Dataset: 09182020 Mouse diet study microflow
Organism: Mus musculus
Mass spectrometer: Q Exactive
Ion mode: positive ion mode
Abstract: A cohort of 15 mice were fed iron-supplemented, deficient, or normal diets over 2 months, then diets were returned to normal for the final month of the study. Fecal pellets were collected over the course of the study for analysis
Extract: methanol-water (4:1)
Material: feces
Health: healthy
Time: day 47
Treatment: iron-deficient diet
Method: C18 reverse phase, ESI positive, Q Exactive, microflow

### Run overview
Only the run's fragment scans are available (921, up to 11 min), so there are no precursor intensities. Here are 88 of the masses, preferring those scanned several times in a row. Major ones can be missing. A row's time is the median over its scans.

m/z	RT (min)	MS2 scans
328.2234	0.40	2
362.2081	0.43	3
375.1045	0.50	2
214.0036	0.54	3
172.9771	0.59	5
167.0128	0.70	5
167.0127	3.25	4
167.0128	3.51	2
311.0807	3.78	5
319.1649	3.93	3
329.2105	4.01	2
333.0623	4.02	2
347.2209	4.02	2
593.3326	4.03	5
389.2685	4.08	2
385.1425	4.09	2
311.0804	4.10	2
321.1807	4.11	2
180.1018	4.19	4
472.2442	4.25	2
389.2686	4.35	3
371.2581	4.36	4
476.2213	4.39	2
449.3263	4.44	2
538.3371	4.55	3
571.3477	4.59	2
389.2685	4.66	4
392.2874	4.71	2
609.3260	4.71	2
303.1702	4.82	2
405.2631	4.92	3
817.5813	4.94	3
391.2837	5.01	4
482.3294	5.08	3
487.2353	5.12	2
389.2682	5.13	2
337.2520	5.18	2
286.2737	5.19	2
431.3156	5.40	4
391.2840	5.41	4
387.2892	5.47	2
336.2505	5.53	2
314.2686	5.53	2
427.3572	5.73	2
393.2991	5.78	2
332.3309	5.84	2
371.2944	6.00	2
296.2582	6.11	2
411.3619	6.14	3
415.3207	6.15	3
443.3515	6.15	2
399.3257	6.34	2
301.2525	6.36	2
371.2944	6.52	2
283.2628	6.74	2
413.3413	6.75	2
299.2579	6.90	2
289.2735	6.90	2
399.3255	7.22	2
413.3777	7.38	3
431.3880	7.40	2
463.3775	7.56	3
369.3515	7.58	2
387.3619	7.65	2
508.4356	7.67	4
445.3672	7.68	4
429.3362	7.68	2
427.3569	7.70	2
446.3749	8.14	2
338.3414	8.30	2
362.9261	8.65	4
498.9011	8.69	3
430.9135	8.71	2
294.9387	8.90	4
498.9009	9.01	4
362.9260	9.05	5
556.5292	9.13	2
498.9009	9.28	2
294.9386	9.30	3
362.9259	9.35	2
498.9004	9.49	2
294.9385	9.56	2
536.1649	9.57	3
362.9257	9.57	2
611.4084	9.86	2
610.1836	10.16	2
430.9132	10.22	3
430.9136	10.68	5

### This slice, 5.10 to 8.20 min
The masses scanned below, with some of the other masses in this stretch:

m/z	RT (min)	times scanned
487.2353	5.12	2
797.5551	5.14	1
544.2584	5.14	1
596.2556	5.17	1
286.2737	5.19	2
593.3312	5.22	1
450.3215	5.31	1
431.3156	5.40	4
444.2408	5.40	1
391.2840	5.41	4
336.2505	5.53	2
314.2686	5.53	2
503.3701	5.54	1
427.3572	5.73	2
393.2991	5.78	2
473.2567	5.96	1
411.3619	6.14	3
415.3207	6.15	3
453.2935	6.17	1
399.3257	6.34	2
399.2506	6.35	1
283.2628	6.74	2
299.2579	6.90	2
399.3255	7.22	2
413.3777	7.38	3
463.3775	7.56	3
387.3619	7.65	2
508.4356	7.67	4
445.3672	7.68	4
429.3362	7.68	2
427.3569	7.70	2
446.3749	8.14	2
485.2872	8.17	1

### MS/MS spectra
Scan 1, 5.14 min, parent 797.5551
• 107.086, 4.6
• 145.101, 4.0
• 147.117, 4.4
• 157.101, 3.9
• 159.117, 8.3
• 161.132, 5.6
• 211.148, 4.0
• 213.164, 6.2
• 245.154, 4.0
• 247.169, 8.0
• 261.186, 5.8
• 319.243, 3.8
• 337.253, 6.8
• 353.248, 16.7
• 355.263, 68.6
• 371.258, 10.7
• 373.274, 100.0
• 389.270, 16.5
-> Fragments with one fitting formula: 161.132 C12H17+, 159.117 C12H15+.

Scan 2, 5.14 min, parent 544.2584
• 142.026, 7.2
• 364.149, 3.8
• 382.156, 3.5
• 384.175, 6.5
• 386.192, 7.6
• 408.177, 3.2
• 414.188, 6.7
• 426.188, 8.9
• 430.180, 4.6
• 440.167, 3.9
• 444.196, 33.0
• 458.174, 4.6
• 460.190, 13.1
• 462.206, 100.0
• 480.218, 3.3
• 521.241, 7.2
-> Unknown.

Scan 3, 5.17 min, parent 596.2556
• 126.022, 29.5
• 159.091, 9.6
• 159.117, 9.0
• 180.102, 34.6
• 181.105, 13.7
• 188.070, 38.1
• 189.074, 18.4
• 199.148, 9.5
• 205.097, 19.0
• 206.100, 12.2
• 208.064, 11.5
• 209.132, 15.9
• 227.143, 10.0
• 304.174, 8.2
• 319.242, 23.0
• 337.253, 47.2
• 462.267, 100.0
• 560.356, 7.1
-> Ion formula probably C26H46NO10S2+. This scan alone may not settle the call.
Assigned peaks:
  126.022 C2H8NO3S+
  159.117 C12H15+
  180.102 C10H14NO2+
  188.070 C11H10NO2+
  199.148 C15H19+
  206.100 C12H16NS+
  208.064 C7H14NO4S+
  209.132 C16H17+
  227.143 C16H19O+
  304.174 C18H26NOS+
  319.242 C24H31+
  337.253 C24H33O+

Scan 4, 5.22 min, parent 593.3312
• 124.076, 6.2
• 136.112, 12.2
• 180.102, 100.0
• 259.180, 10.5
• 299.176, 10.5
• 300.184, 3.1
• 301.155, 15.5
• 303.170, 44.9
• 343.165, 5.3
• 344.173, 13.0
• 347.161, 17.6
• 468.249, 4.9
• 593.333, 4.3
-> Tentatively Urobilinogen, CCC1=C(C)C(Cc2[nH]c(Cc3[nH]c(CC4NC(=O)C(C)=C4CC)c(C)c3CCC(=O)O)c(CCC(=O)O)c2C)NC1=O (C33H44N4O6, [M+H]+). Class: Tetrapyrroles and derivatives.
Ranked candidates for C33H44N4O6 [M+H]+:
  Urobilinogen, CCC1=C(C)C(Cc2[nH]c(Cc3[nH]c(CC4NC(=O)C(C)=C4CC)c(C)c3CCC(=O)O)c(CCC(=O)O)c2C)NC1=O, p=0.59
  CCC1=C(C)C(Cc2[nH]c(Cc3[nH]c(CC4NC(=O)C(CC)=C4C)c(C)c3CCC(=O)O)c(CCC(=O)O)c2C)NC1=O, p=0.08
  not listed, p=0.33
Assigned peaks:
  124.076 C7H10NO+
  136.112 C9H14N+
  180.102 C10H14NO2+
  259.180 C16H23N2O+
  299.176 C18H23N2O2+
  301.155 C17H21N2O3+
  303.170 C17H23N2O3+
  343.165 C19H23N2O4+
  344.173 C19H24N2O4+•
  347.161 C18H23N2O5+
  468.249 C26H34N3O5+
  593.333 C33H45N4O6+ precursor

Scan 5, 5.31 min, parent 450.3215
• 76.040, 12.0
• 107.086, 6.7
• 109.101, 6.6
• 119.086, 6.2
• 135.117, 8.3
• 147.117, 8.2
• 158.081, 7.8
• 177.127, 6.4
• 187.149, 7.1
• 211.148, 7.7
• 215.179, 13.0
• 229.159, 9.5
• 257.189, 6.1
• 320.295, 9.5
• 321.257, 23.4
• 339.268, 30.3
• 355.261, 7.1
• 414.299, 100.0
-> The ion is C26H44NO5+.

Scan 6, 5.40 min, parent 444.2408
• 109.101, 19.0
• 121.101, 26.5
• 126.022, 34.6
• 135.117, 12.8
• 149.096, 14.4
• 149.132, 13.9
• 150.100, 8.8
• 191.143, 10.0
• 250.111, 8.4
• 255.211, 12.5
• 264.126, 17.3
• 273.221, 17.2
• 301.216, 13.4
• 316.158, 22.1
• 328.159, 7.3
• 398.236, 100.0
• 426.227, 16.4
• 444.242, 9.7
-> C22H38NO6S+; most likely C22H37NO6S as [M+H]+. No structure assigned. Class: Prenol lipids.
Assigned peaks:
  109.101 C8H13+
  121.101 C9H13+
  126.022 C2H8NO3S+
  135.117 C10H15+
  149.096 C10H13O+
  149.132 C11H17+
  191.143 C13H19O+
  250.111 C10H20NO4S+
  255.211 C19H27+
  264.126 C11H22NO4S+
  273.221 C19H29O+
  301.216 C20H29O2+
  316.158 C15H26NO4S+
  328.159 C16H26NO4S+
  398.236 C21H36NO4S+
  444.242 C22H38NO6S+ precursor

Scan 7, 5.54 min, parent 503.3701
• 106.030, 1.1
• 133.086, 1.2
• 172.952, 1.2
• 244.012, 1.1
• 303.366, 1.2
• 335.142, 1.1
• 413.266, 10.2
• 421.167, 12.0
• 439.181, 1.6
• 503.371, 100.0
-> Ion formula probably C29H52NaO5+. This ion alone may not settle the call.

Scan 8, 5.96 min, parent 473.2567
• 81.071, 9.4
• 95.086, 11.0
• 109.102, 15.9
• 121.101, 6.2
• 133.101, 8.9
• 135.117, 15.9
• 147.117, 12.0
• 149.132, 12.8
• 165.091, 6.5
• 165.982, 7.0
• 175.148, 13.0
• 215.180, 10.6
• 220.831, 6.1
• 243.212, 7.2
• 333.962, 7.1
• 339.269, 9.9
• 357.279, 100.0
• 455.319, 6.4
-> The ion is C24H41O7S+.

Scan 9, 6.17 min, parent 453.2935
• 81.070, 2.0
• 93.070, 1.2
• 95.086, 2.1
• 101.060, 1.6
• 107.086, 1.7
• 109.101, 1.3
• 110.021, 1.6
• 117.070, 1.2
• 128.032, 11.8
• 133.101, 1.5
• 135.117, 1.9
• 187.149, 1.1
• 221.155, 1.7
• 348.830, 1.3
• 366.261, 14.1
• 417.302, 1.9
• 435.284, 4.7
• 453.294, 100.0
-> Ion formula probably C22H42N2NaO6+.
Assigned peaks:
  81.070 C6H9+
  93.070 C7H9+
  95.086 C7H11+
  101.060 C5H9O2+
  107.086 C8H11+
  109.101 C8H13+
  110.021 C3H5NNaO2+
  117.070 C9H9+
  128.032 C3H7NNaO3+
  133.101 C10H13+
  135.117 C10H15+
  187.149 C14H19+
  221.155 C14H21O2+
  366.261 C19H37NNaO4+
  435.284 C22H40N2NaO5+
  453.294 C22H42N2NaO6+ precursor

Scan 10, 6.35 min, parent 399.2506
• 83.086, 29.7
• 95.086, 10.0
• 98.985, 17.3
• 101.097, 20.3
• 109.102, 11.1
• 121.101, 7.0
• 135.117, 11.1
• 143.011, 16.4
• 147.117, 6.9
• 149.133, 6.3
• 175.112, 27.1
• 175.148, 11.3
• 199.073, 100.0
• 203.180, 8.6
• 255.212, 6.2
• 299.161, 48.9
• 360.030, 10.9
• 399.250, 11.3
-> [M+H]+ of C18H39O7P, probably Tri(butoxyethyl)phosphate, CCCCOCCOP(=O)(OCCOCCCC)OCCOCCCC. Class: Organic phosphoric acids and derivatives.
Ranked candidates for C18H39O7P [M+H]+:
  Tri(butoxyethyl)phosphate, CCCCOCCOP(=O)(OCCOCCCC)OCCOCCCC, p=0.85
  not listed, p=0.15
Assigned peaks:
  83.086 C6H11+
  95.086 C7H11+
  98.985 H4O4P+
  101.097 C6H13O+ (piece *CCOCCCC)
  109.102 C8H13+
  121.101 C9H13+
  135.117 C10H15+
  143.011 C2H8O5P+
  147.117 C11H15+
  149.133 C11H17+
  175.112 C12H15O+
  175.148 C13H19+
  199.073 C6H16O5P+
  203.180 C15H23+
  299.161 C12H28O6P+ (piece *OP(=O)(OCCOCCCC)OCCOCCCC)
  399.250 C18H40O7P+ precursor

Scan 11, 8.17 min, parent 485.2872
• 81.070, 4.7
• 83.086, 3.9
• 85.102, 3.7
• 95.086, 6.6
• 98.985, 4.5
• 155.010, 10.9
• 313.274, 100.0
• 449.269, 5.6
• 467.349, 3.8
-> Probably LPG 16:0, C22H45O9P, as [M+H]+.
Assigned peaks:
  81.070 C6H9+
  95.086 C7H11+
  98.985 H4O4P+
  155.010 C3H8O5P+
  313.274 C19H37O3+

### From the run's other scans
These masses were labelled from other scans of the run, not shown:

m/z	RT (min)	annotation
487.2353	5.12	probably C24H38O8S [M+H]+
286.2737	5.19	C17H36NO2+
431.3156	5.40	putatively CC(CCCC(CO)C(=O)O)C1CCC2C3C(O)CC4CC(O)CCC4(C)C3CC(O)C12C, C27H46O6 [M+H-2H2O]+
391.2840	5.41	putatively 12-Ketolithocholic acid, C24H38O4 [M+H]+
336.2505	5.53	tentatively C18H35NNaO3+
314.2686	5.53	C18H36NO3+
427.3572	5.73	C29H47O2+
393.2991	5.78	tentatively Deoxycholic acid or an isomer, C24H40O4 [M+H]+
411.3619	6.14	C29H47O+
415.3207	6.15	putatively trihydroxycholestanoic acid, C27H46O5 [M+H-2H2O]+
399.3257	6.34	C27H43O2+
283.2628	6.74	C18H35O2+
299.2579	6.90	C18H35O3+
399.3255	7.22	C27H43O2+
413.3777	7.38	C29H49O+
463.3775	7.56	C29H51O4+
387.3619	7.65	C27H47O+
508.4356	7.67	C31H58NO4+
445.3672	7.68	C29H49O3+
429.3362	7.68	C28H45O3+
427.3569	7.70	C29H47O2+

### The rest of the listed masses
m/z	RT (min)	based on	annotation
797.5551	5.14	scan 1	unassigned
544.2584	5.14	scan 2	unassigned
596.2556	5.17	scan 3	tentatively C26H46NO10S2+
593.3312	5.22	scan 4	tentatively Urobilinogen, C33H44N4O6 [M+H]+
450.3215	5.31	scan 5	probably C26H44NO5+
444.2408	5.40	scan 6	probably C22H37NO6S [M+H]+
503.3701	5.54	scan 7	tentatively C29H52NaO5+
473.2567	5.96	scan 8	probably C24H41O7S+
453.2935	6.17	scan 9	tentatively C22H42N2NaO6+
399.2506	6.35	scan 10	likely Tri(butoxyethyl)phosphate, C18H39O7P [M+H]+, usually a lab contaminant
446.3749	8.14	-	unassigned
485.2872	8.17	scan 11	likely LPG 16:0, C22H45O9P [M+H]+